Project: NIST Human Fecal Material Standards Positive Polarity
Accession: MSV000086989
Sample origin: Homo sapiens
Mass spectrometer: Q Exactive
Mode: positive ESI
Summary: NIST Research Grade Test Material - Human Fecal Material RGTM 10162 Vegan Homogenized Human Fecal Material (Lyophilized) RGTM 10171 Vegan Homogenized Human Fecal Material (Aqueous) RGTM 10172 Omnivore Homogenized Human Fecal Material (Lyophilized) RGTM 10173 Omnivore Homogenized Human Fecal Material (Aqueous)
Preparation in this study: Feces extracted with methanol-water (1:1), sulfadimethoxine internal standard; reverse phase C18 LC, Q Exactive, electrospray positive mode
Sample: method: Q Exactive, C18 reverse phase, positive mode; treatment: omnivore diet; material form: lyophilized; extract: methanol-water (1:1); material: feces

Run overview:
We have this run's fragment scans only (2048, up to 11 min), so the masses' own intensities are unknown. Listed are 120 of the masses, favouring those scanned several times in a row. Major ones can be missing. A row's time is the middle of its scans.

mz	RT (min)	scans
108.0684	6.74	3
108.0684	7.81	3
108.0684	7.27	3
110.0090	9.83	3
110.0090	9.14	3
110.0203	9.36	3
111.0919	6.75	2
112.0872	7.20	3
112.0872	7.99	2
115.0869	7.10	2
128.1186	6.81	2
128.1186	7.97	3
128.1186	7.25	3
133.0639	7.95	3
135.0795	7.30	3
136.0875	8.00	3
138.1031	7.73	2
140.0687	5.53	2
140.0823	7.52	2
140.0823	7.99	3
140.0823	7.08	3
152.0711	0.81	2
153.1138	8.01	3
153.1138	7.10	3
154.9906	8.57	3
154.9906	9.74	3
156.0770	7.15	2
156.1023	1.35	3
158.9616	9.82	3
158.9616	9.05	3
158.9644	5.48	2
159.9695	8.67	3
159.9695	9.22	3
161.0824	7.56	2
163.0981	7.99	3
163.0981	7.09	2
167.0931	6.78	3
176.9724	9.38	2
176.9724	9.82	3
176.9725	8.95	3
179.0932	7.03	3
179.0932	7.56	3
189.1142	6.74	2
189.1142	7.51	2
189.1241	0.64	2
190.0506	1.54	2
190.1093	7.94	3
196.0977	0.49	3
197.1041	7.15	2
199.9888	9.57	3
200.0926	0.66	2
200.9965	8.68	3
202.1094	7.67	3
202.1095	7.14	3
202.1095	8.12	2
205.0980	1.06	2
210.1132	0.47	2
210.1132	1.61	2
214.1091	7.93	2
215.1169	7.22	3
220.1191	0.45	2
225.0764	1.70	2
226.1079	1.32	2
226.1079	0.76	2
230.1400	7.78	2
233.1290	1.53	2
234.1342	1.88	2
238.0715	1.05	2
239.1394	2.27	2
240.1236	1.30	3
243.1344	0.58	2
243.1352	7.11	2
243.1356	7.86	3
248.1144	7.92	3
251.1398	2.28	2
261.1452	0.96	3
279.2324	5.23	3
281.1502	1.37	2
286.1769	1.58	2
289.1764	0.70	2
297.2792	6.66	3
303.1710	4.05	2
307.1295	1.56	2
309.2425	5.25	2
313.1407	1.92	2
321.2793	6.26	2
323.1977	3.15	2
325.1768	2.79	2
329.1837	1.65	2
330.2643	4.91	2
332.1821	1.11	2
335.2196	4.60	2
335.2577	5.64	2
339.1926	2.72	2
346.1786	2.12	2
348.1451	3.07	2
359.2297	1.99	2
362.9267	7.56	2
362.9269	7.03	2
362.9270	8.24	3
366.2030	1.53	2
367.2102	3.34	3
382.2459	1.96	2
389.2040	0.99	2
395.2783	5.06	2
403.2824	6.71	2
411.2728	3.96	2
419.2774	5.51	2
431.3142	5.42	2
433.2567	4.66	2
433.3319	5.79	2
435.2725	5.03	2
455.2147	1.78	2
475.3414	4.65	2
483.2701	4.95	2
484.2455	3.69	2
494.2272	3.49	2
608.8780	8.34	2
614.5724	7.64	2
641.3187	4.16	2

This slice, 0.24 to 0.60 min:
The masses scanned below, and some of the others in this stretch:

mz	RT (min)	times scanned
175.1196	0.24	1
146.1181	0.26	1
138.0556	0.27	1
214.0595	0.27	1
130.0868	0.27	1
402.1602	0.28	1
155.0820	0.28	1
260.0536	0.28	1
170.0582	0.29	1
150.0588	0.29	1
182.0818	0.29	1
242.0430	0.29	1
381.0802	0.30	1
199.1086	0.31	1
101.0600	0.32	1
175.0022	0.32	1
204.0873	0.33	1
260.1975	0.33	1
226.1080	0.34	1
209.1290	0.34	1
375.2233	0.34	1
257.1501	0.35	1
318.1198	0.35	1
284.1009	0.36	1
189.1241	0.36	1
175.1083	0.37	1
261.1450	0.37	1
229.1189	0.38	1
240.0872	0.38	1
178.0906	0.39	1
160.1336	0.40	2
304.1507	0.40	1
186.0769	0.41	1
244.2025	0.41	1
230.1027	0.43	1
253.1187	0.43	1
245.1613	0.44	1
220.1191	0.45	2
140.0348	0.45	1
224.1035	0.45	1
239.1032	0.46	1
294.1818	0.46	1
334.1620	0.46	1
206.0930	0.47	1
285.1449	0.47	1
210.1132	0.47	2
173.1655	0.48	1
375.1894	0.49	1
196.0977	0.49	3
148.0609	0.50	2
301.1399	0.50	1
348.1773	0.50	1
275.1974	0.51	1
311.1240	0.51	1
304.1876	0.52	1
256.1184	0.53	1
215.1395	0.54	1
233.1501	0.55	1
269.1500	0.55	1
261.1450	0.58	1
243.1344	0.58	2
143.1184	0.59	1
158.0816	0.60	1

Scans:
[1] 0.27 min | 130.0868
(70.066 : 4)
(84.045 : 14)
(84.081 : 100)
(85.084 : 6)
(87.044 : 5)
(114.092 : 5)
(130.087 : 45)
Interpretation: Likely formula C6H11NO2 ([M+H]+, ion C6H12NO2+). Likely class: Carboxylic acids and derivatives.
Peak formulas, by exact mass: 70.066 = C4H8N+ loss of C2H4O2 | 84.045 = C4H6NO+ loss of C2H6O | 84.081 = C5H10N+ loss of CH2O2 | 87.044 = C4H7O2+ loss of C2H5N | 130.087 = precursor
Ranked candidates for C6H11NO2 [M+H]+: Pipecolic acid, O=C(O)C1CCCCN1 (34%) | none of these (66%)

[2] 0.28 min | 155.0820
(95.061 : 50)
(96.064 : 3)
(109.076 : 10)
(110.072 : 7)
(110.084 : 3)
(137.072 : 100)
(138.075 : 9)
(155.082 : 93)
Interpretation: Likely formula C7H10N2O2 ([M+H]+, ion C7H11N2O2+).
Peak formulas, by exact mass: 95.061 = C5H7N2+ loss of C2H4O2 | 109.076 = C6H9N2+ loss of CH2O2 | 137.072 = C7H9N2O+ loss of H2O | 155.082 = precursor
Ranked candidates for C7H10N2O2 [M+H]+: 3-(1-methylimidazol-4-yl)propanoic acid, Cn1cnc(CCC(=O)O)c1 (10%) | none of these (90%)

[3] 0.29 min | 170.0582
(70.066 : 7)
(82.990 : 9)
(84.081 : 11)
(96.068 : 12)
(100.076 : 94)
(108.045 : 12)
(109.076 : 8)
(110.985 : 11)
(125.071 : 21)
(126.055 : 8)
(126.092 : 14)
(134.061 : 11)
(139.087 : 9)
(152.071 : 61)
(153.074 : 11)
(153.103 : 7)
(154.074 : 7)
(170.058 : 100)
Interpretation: Ion formula probably C6H13KNO2+. Another ion of the same compound would help confirm this.

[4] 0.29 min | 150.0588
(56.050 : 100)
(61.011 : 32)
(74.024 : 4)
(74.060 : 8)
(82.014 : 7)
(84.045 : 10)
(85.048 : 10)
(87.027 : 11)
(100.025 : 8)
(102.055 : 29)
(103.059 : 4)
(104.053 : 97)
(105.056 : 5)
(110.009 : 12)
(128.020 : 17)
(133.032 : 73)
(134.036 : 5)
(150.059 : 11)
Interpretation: C5H11NO2S, seen as [M+H]+. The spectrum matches Methionine, CSCCC(N)C(=O)O (MSI level 2). (Organic acids and derivatives > Carboxylic acids and derivatives).
Peak formulas, by exact mass: 56.050 = C3H6N+ loss of C2H6O2S | 61.011 = C2H5S+ loss of C3H7NO2 | 74.024 = C2H4NO2+ loss of C3H8S | 74.060 = C3H8NO+ loss of C2H4OS | 84.045 = C4H6NO+ | 87.027 = C4H7S+ loss of CH5NO2 | 102.055 = C4H8NO2+ loss of CH4S | 104.053 = C4H10NS+ loss of CH2O2 | 133.032 = C5H9O2S+ loss of NH3 | 150.059 = precursor

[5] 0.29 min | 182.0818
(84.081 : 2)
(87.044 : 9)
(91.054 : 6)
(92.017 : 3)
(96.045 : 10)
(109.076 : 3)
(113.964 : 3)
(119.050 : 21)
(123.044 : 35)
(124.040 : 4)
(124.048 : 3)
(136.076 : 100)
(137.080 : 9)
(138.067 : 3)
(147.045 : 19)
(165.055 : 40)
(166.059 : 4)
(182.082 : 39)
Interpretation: Level 2: Tyrosine | C9H11NO3 | [M+H]+ | NC(Cc1ccc(O)cc1)C(=O)O. Compound class: Organic acids and derivatives > Carboxylic acids and derivatives.
Peak formulas, by exact mass: 91.054 = C7H7+ loss of C2H5NO3 | 119.050 = C8H7O+ loss of CH5NO2 | 123.044 = C7H7O2+ loss of C2H5NO | 136.076 = C8H10NO+ loss of CH2O2 | 147.045 = C9H7O2+ loss of H2O + NH3 | 165.055 = C9H9O3+ loss of NH3 | 182.082 = precursor

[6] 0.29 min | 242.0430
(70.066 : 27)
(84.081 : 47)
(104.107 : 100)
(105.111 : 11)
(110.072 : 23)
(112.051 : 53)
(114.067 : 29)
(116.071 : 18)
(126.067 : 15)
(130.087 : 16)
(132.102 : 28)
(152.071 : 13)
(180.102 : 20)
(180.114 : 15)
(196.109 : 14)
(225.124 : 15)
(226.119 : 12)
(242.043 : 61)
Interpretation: Ion formula probably C8H13KNO5+. Another ion of the same compound would help confirm this.

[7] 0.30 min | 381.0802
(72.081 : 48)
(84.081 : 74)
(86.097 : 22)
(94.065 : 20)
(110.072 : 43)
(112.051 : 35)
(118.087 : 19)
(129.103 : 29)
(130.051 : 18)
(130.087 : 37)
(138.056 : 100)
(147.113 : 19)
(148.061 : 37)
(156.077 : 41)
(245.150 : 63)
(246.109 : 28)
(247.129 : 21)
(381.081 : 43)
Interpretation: Low-mass fragments fit 156.077 C6H10N3O2+, 148.061 C5H10NO4+, 147.113 C6H15N2O2+, 138.056 C7H8NO2+, 130.087 C6H12NO2+, 130.051 C5H8NO3+, 129.103 C6H13N2O+, 118.087 C5H12NO2+, 112.051 C4H6N3O+, 110.072 C5H8N3+, 94.065 C6H8N+, 86.097 C5H12N+, 84.081 C5H10N+, 72.081 C4H10N+.

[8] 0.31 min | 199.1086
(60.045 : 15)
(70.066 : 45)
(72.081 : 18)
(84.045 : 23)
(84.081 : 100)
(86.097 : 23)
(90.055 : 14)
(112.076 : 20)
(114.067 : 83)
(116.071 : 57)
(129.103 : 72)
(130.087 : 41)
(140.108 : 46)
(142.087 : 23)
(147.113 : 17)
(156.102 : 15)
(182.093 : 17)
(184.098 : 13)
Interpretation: Ion formula probably C9H15N2O3+. Another ion of the same compound would help confirm this.
Peak formulas, by exact mass: 60.045 = C2H6NO+ | 70.066 = C4H8N+ | 72.081 = C4H10N+ | 84.045 = C4H6NO+ | 84.081 = C5H10N+ | 86.097 = C5H12N+ | 90.055 = C3H8NO2+ | 112.076 = C6H10NO+ loss of C3H5NO2 | 116.071 = C5H10NO2+ loss of C4H5NO | 129.103 = C6H13N2O+ loss of C3H2O2 | 130.087 = C6H12NO2+ loss of C3H3NO | 140.108 = C8H14NO+ loss of CHNO2 | 142.087 = C7H12NO2+ loss of C2H3NO | 156.102 = C8H14NO2+ loss of HNCO

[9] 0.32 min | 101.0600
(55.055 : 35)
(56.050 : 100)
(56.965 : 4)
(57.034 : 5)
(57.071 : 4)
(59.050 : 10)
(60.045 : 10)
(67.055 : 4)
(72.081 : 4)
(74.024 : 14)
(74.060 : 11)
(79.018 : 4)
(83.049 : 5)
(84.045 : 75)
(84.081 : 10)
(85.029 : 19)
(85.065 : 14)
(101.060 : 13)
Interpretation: Precursor loses C2H2O to 59.050, CH2O2 to 55.055. Low-mass fragments fit 85.065 C5H9O+, 85.029 C4H5O2+, 83.049 C5H7O+, 60.045 C2H6NO+, 59.050 C3H7O+, 56.050 C3H6N+, 55.055 C4H7+.

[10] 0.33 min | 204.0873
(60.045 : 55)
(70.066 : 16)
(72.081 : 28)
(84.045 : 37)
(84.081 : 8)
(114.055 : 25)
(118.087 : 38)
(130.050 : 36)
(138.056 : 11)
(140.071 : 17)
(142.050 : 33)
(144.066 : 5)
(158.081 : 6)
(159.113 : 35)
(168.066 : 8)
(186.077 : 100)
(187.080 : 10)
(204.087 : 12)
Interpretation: Composition C8H14NO5+; not identified further.
Peak formulas, by exact mass: 60.045 = C2H6NO+ | 70.066 = C4H8N+ | 72.081 = C4H10N+ | 84.045 = C4H6NO+ | 84.081 = C5H10N+ | 114.055 = C5H8NO2+ loss of C3H6O3 | 118.087 = C5H12NO2+ loss of C3H2O3 | 130.050 = C5H8NO3+ loss of C3H6O2 | 138.056 = C7H8NO2+ | 140.071 = C7H10NO2+ loss of CH2O2 + H2O | 142.050 = C6H8NO3+ loss of C2H6O2 | 144.066 = C6H10NO3+ loss of C2H4O2 | 158.081 = C7H12NO3+ loss of CH2O2 | 168.066 = C8H10NO3+ loss of 2 H2O | 186.077 = C8H12NO4+ loss of H2O | 204.087 = precursor

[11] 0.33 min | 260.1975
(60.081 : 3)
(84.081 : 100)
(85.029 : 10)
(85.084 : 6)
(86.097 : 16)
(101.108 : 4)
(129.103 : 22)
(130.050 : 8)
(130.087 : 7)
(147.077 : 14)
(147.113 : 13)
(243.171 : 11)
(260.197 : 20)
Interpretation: Composition C12H26N3O3+; not identified further. Likely class: Carboxylic acids and derivatives.
Peak formulas, by exact mass: 84.081 = C5H10N+ | 85.029 = C4H5O2+ | 86.097 = C5H12N+ | 129.103 = C6H13N2O+ | 130.050 = C5H8NO3+ | 130.087 = C6H12NO2+ | 147.077 = C5H11N2O3+ | 147.113 = C6H15N2O2+ | 243.171 = C12H23N2O3+ loss of NH3 | 260.197 = precursor

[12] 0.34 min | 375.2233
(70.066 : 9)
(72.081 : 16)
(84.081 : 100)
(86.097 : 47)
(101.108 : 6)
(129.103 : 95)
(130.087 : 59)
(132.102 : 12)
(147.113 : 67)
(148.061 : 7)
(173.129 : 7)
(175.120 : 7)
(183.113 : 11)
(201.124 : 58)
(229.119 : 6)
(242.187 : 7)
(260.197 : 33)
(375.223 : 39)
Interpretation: Likely formula C16H30N4O6 ([M+H]+, ion C16H31N4O6+). Likely class: Polypeptides.
Peak formulas, by exact mass: 70.066 = C4H8N+ | 72.081 = C4H10N+ | 84.081 = C5H10N+ | 86.097 = C5H12N+ | 101.108 = C5H13N2+ | 129.103 = C6H13N2O+ | 130.087 = C6H12NO2+ | 132.102 = C6H14NO2+ | 147.113 = C6H15N2O2+ | 148.061 = C5H10NO4+ | 173.129 = C8H17N2O2+ | 175.120 = C6H15N4O2+ | 183.113 = C9H15N2O2+ | 201.124 = C9H17N2O3+ | 229.119 = C10H17N2O4+ | 242.187 = C12H24N3O2+ | 260.197 = C12H26N3O3+ | 375.223 = precursor
Ranked candidates for C16H30N4O6 [M+H]+: aspartylleucyllysine, CC(C)CC(NC(=O)C(N)CC(=O)O)C(=O)NC(CCCCN)C(=O)O (27%) | aspartylisoleucyllysine, CCC(C)C(NC(=O)C(N)CC(=O)O)C(=O)NC(CCCCN)C(=O)O (6%) | leucylaspartyllysine, CC(C)CC(N)C(=O)NC(CC(=O)O)C(=O)NC(CCCCN)C(=O)O (4%) | none of these (63%)

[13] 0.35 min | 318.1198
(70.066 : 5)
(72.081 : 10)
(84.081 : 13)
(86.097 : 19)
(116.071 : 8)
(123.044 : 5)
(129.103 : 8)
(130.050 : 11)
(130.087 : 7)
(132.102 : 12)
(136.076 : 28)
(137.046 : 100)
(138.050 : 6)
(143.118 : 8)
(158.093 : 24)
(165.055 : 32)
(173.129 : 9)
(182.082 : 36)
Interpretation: Low-mass fragments fit 158.093 C6H12N3O2+, 143.118 C7H15N2O+, 137.046 C5H5N4O+, 136.076 C8H10NO+, 132.102 C6H14NO2+, 130.087 C6H12NO2+, 130.050 C5H8NO3+, 129.103 C6H13N2O+, 123.044 C7H7O2+, 116.071 C5H10NO2+, 86.097 C5H12N+, 84.081 C5H10N+, 72.081 C4H10N+. Tentative formulas, best first: C14H24NO3S2+, score 0.28.

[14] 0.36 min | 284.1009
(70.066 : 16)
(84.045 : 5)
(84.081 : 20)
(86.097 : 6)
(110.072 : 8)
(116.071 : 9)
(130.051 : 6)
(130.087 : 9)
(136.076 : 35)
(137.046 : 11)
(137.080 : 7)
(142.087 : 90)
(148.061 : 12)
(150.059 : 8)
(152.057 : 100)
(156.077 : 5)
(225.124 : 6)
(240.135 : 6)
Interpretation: Low-mass fragments fit 148.061 C5H10NO4+, 142.087 C7H12NO2+, 137.046 C5H5N4O+, 136.076 C8H10NO+, 130.087 C6H12NO2+, 130.051 C5H8NO3+, 116.071 C5H10NO2+, 110.072 C5H8N3+, 86.097 C5H12N+, 84.081 C5H10N+, 84.045 C4H6NO+, 70.066 C4H8N+.

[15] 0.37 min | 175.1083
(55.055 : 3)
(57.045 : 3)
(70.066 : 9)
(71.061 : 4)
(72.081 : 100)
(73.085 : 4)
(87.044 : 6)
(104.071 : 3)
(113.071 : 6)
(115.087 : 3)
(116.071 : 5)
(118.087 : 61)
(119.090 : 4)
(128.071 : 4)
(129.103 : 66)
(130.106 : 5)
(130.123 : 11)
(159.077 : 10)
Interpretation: C7H14N2O3, seen as [M+H]+. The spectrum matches Gly-Val, CC(C)C(NC(=O)CN)C(=O)O (MSI level 2). Belongs to Organic acids and derivatives > Carboxylic acids and derivatives.
Peak formulas, by exact mass: 55.055 = C4H7+ | 70.066 = C4H8N+ | 72.081 = C4H10N+ valine immonium | 87.044 = C4H7O2+ loss of C3H8N2O | 104.071 = C4H10NO2+ loss of C3H5NO | 113.071 = C5H9N2O+ loss of C2H6O2 | 115.087 = C5H11N2O+ loss of C2H4O2 | 116.071 = C5H10NO2+ (*NC(C(=O)O)C(C)C) | 118.087 = C5H12NO2+ (*NC(C(=O)O)C(C)C) | 128.071 = C6H10NO2+ loss of CH5NO | 129.103 = C6H13N2O+ loss of CH2O2 | 159.077 = C6H11N2O3+ loss of CH4

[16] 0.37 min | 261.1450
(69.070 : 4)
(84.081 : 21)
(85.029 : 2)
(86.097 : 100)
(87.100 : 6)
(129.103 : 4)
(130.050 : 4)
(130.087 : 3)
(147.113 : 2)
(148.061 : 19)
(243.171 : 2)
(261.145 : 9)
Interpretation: Neutral formula C11H20N2O5 ([M+H]+); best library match Leu-Glu, SMILES CC(C)CC(N)C(=O)NC(CCC(=O)O)C(=O)O. No standard was run, so an isomer is possible. Class: Organic acids and derivatives / Carboxylic acids and derivatives.
Peak formulas, by exact mass: 69.070 = C5H9+ | 84.081 = C5H10N+ | 85.029 = C4H5O2+ | 86.097 = C5H12N+ | 129.103 = C6H13N2O+ | 130.050 = C5H8NO3+ | 130.087 = C6H12NO2+ | 147.113 = C6H15N2O2+ | 148.061 = C5H10NO4+ | 261.145 = precursor

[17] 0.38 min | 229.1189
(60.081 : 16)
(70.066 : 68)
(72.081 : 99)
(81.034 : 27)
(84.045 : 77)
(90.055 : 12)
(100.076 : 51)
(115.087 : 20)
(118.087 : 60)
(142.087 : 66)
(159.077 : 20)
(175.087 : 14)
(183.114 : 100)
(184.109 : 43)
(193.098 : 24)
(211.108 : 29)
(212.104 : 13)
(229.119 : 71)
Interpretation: Composition C10H17N2O4+; not identified further. Likely class: Carboxylic acids and derivatives.
Peak formulas, by exact mass: 60.081 = C3H10N+ | 70.066 = C4H8N+ | 72.081 = C4H10N+ | 81.034 = C5H5O+ | 84.045 = C4H6NO+ | 90.055 = C3H8NO2+ | 100.076 = C5H10NO+ | 115.087 = C5H11N2O+ | 118.087 = C5H12NO2+ | 142.087 = C7H12NO2+ loss of C3H5NO2 | 159.077 = C6H11N2O3+ loss of C4H6O | 175.087 = C10H11N2O+ loss of 3 H2O | 183.114 = C9H15N2O2+ loss of CH2O2 | 193.098 = C10H13N2O2+ loss of 2 H2O | 211.108 = C10H15N2O3+ loss of H2O | 229.119 = precursor

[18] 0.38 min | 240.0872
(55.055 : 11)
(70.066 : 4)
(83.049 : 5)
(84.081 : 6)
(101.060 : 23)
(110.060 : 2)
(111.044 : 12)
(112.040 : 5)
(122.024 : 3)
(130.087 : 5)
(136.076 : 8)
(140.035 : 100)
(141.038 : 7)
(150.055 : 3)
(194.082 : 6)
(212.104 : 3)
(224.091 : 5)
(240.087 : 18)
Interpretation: Composition C11H14NO5+; not identified further. Likely class: Pyridines and derivatives.
Peak formulas, by exact mass: 55.055 = C4H7+ | 70.066 = C4H8N+ | 83.049 = C5H7O+ | 84.081 = C5H10N+ | 101.060 = C5H9O2+ | 111.044 = C6H7O2+ | 112.040 = C5H6NO2+ | 136.076 = C8H10NO+ | 140.035 = C6H6NO3+ | 194.082 = C10H12NO3+ loss of CH2O2 | 240.087 = precursor

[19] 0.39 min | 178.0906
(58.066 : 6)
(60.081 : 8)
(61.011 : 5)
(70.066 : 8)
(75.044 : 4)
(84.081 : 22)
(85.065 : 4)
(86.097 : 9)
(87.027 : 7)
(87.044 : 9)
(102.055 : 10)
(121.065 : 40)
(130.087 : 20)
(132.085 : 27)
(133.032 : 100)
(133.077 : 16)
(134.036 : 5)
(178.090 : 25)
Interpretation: Likely formula C7H15NO2S ([M+H]+, ion C7H16NO2S+). Likely class: Carboxylic acids and derivatives.
Peak formulas, by exact mass: 58.066 = C3H8N+ | 60.081 = C3H10N+ | 61.011 = C2H5S+ | 70.066 = C4H8N+ | 84.081 = C5H10N+ loss of C2H6O2S | 86.097 = C5H12N+ loss of C2H4O2S | 87.027 = C4H7S+ loss of C3H9NO2 | 87.044 = C4H7O2+ loss of C3H9NS | 102.055 = C4H8NO2+ loss of C3H8S | 130.087 = C6H12NO2+ loss of CH4S | 132.085 = C6H14NS+ loss of CH2O2 | 133.032 = C5H9O2S+ loss of C2H7N | 178.090 = precursor
Ranked candidates for C7H15NO2S [M+H]+: 2-(dimethylamino)-4-methylsulfanylbutanoic acid, CSCCC(C(=O)O)N(C)C (35%) | 2-(ethylamino)-4-methylsulfanylbutanoic acid, CCNC(CCSC)C(=O)O (6%) | none of these (59%)

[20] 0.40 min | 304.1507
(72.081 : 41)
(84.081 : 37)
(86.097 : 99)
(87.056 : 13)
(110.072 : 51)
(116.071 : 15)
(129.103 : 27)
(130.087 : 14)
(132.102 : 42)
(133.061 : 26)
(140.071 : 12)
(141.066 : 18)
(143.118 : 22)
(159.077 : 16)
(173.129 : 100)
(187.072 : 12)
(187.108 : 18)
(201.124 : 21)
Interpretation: Likely formula C12H21N3O6 ([M+H]+, ion C12H22N3O6+).
Peak formulas, by exact mass: 72.081 = C4H10N+ | 84.081 = C5H10N+ | 86.097 = C5H12N+ | 87.056 = C3H7N2O+ | 110.072 = C5H8N3+ | 116.071 = C5H10NO2+ | 129.103 = C6H13N2O+ | 130.087 = C6H12NO2+ | 132.102 = C6H14NO2+ | 133.061 = C4H9N2O3+ | 140.071 = C7H10NO2+ | 141.066 = C6H9N2O2+ | 143.118 = C7H15N2O+ | 159.077 = C6H11N2O3+ | 173.129 = C8H17N2O2+ | 187.072 = C7H11N2O4+ | 187.108 = C8H15N2O3+ | 201.124 = C9H17N2O3+

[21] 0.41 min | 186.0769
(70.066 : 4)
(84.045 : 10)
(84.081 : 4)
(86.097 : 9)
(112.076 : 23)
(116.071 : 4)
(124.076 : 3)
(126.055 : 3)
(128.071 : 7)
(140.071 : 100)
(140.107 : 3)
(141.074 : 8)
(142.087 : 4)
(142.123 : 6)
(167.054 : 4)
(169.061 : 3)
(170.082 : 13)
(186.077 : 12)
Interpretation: Composition C8H12NO4+; not identified further.
Peak formulas, by exact mass: 70.066 = C4H8N+ | 84.045 = C4H6NO+ | 84.081 = C5H10N+ | 86.097 = C5H12N+ loss of C3O4 | 112.076 = C6H10NO+ loss of C2H2O3 | 116.071 = C5H10NO2+ loss of C3H2O2 | 128.071 = C6H10NO2+ loss of C2H2O2 | 140.071 = C7H10NO2+ loss of CH2O2 | 142.087 = C7H12NO2+ loss of CO2 | 186.077 = precursor

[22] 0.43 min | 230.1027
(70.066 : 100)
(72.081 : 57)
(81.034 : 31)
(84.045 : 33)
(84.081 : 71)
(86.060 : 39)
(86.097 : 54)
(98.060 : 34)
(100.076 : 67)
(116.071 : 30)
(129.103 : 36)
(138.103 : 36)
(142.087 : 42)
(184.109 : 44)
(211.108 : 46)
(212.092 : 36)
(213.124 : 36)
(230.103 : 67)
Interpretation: Composition C10H16NO5+; not identified further.
Peak formulas, by exact mass: 70.066 = C4H8N+ | 72.081 = C4H10N+ | 81.034 = C5H5O+ | 84.045 = C4H6NO+ | 84.081 = C5H10N+ | 86.060 = C4H8NO+ | 86.097 = C5H12N+ | 98.060 = C5H8NO+ | 100.076 = C5H10NO+ | 116.071 = C5H10NO2+ | 142.087 = C7H12NO2+ loss of C3H4O3 | 212.092 = C10H14NO4+ loss of H2O | 230.103 = precursor

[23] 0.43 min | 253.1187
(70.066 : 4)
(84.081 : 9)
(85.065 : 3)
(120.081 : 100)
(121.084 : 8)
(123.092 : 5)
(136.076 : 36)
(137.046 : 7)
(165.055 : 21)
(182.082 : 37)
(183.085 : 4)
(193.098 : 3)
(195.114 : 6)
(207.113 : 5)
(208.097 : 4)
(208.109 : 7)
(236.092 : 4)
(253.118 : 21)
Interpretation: Likely formula C12H16N2O4 ([M+H]+, ion C12H17N2O4+). Likely class: Carboxylic acids and derivatives.
Peak formulas, by exact mass: 70.066 = C4H8N+ | 84.081 = C5H10N+ | 120.081 = C8H10N+ | 123.092 = C7H11N2+ | 136.076 = C8H10NO+ | 165.055 = C9H9O3+ loss of C3H8N2O | 182.082 = C9H12NO3+ loss of C3H5NO | 195.114 = C10H15N2O2+ loss of C2H2O2 | 207.113 = C11H15N2O2+ loss of CH2O2 | 208.097 = C11H14NO3+ loss of CH3NO | 253.118 = precursor
Ranked candidates for C12H16N2O4 [M+H]+: CC(N)C(=O)NC(Cc1ccc(O)cc1)C(=O)O (43%) | CNCC(=O)NC(Cc1ccc(O)cc1)C(=O)O (8%) | H-Beta-Ala-Tyr-OH, NCCC(=O)NC(Cc1ccc(O)cc1)C(=O)O (5%) | none of these (44%)

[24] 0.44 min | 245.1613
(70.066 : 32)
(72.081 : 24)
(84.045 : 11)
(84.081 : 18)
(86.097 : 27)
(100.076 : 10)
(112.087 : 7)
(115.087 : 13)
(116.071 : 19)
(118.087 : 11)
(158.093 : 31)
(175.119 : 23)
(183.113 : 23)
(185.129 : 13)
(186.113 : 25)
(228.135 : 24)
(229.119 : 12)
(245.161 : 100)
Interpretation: C10H20N4O3, [M+H]+: C4:0 N-Acyl Arginine or an isomer (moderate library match). CCCC(=O)NC(CCCN=C(N)N)C(=O)O.
Peak formulas, by exact mass: 70.066 = C4H8N+ | 72.081 = C4H10N+ | 112.087 = C5H10N3+ | 115.087 = C5H11N2O+ | 116.071 = C5H10NO2+ | 158.093 = C6H12N3O2+ loss of C4H9NO | 175.119 = C6H15N4O2+ loss of C4H6O | 185.129 = C9H17N2O2+ loss of CH4N2O | 186.113 = C9H16NO3+ loss of CH5N3 | 228.135 = C10H18N3O3+ loss of NH3 | 245.161 = precursor

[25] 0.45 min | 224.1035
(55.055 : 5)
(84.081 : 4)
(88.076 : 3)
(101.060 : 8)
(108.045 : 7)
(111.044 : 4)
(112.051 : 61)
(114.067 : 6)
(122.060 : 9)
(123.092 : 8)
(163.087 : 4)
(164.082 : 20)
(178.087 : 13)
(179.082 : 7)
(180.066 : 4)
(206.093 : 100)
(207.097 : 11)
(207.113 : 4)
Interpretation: Likely formula C10H13N3O3 ([M+H]+, ion C10H14N3O3+).
Peak formulas, by exact mass: 55.055 = C4H7+ | 101.060 = C5H9O2+ | 108.045 = C6H6NO+ | 111.044 = C6H7O2+ | 112.051 = C4H6N3O+ | 114.067 = C4H8N3O+ | 122.060 = C7H8NO+ | 123.092 = C7H11N2+ | 164.082 = C8H10N3O+ loss of C2H4O2 | 179.082 = C9H11N2O2+ loss of CH3NO | 180.066 = C9H10NO3+ loss of CH4N2 | 206.093 = C10H12N3O2+ loss of H2O

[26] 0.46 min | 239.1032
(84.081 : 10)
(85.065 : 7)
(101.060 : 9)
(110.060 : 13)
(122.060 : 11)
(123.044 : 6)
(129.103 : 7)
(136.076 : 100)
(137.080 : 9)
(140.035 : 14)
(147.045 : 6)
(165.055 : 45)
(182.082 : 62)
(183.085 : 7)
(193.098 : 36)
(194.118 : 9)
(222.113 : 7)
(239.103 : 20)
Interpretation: Formula C11H14N2O4, ion [M+H]+. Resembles Gly-Tyr (NCC(=O)NC(Cc1ccc(O)cc1)C(=O)O) but not peak for peak; possibly an isomer. (Organic acids and derivatives > Carboxylic acids and derivatives).
Peak formulas, by exact mass: 84.081 = C5H10N+ | 123.044 = C7H7O2+ | 136.076 = C8H10NO+ | 140.035 = C6H6NO3+ loss of C5H9NO | 147.045 = C9H7O2+ loss of C2H8N2O2 | 165.055 = C9H9O3+ loss of C2H6N2O | 182.082 = C9H12NO3+ loss of C2H3NO | 193.098 = C10H13N2O2+ loss of CH2O2 | 239.103 = precursor

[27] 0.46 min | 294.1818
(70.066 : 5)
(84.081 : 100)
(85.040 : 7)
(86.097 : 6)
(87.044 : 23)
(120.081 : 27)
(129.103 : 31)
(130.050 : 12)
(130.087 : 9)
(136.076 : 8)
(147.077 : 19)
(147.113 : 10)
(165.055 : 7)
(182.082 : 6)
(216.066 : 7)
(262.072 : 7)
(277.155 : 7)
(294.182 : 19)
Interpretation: Composition C15H24N3O3+; not identified further. Likely class: Carboxylic acids and derivatives.
Peak formulas, by exact mass: 70.066 = C4H8N+ | 84.081 = C5H10N+ | 85.040 = C3H5N2O+ | 86.097 = C5H12N+ | 87.044 = C4H7O2+ | 120.081 = C8H10N+ | 129.103 = C6H13N2O+ | 130.050 = C5H8NO3+ | 130.087 = C6H12NO2+ | 136.076 = C8H10NO+ | 147.077 = C5H11N2O3+ | 147.113 = C6H15N2O2+ | 165.055 = C9H9O3+ | 182.082 = C9H12NO3+ | 277.155 = C15H21N2O3+ loss of NH3 | 294.182 = precursor

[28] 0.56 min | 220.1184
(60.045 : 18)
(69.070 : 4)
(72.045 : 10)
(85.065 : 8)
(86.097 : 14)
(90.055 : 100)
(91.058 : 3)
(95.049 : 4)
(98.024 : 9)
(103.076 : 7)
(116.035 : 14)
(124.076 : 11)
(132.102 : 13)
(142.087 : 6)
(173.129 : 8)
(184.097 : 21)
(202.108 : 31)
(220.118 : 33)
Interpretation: pantothenic acid, C9H17NO5, [M+H]+, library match (level 2). SMILES CC(C)(CO)C(O)C(=O)NCCC(=O)O. Belongs to Organic oxygen compounds > Organooxygen compounds.
Peak formulas, by exact mass: 69.070 = C5H9+ | 72.045 = C3H6NO+ | 85.065 = C5H9O+ | 86.097 = C5H12N+ | 90.055 = C3H8NO2+ | 95.049 = C6H7O+ | 98.024 = C4H4NO2+ | 103.076 = C5H11O2+ (*C(O)C(C)(C)CO) | 116.035 = C4H6NO3+ (*C(=O)NCCC(=O)O) | 124.076 = C7H10NO+ | 142.087 = C7H12NO2+ loss of C2H6O3 | 184.097 = C9H14NO3+ loss of 2 H2O | 202.108 = C9H16NO4+ loss of H2O | 220.118 = precursor

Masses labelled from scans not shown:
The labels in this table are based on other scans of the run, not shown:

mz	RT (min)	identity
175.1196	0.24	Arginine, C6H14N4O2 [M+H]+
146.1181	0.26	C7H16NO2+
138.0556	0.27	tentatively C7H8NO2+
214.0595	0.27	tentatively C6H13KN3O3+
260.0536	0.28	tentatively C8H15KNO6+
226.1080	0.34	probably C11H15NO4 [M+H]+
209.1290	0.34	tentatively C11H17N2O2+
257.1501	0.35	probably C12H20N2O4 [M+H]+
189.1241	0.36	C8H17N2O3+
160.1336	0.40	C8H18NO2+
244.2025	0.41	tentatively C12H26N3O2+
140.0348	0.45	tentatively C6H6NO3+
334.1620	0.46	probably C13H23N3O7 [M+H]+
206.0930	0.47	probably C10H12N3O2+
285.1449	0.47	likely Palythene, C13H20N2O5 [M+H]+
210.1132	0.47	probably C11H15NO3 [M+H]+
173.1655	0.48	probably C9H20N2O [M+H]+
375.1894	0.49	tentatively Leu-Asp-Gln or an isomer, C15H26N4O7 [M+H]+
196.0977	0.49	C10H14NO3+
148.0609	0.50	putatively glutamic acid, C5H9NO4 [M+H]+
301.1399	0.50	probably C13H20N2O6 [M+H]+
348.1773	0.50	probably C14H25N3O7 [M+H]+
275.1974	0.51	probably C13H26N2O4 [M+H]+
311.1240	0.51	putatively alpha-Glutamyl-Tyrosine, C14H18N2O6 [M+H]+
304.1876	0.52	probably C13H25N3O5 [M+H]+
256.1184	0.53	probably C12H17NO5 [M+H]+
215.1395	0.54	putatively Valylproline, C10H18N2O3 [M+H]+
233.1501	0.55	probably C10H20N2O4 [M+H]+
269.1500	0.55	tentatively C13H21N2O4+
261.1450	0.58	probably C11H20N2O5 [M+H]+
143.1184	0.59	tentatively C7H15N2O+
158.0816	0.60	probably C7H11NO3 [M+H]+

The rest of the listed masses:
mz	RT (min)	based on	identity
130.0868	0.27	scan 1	probably C6H11NO2 [M+H]+
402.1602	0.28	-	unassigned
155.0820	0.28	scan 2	probably C7H10N2O2 [M+H]+
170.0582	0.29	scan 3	tentatively C6H13KNO2+
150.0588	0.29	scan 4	putatively Methionine, C5H11NO2S [M+H]+
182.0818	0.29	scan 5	putatively Tyrosine, C9H11NO3 [M+H]+
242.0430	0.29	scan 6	tentatively C8H13KNO5+
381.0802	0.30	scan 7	unassigned
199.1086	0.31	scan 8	tentatively C9H15N2O3+
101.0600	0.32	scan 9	unassigned
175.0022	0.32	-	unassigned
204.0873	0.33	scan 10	C8H14NO5+
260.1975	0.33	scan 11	C12H26N3O3+
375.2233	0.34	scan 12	probably C16H30N4O6 [M+H]+
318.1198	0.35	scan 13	unassigned
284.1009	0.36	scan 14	unassigned
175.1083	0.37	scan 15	putatively Gly-Val, C7H14N2O3 [M+H]+
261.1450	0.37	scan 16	putatively Leu-Glu or an isomer, C11H20N2O5 [M+H]+
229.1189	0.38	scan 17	C10H17N2O4+
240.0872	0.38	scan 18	C11H14NO5+
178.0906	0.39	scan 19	probably C7H15NO2S [M+H]+
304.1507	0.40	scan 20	probably C12H21N3O6 [M+H]+
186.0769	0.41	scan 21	C8H12NO4+
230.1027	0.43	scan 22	C10H16NO5+
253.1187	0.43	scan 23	probably C12H16N2O4 [M+H]+
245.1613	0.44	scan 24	tentatively C4:0 N-Acyl Arginine or an isomer, C10H20N4O3 [M+H]+
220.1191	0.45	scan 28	putatively pantothenic acid, C9H17NO5 [M+H]+
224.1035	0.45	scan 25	probably C10H13N3O3 [M+H]+
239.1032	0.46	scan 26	tentatively Gly-Tyr or an isomer, C11H14N2O4 [M+H]+
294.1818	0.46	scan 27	C15H24N3O3+
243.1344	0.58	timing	probably [M+H-H2O]+ of the molecule that gives 261.1450 (C11H20N2O5)

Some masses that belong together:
- At 0.58 min, 2 masses probably come from one molecule, C11H20N2O5: 261.1450 [M+H]+ and 243.1344 [M+H-H2O]+.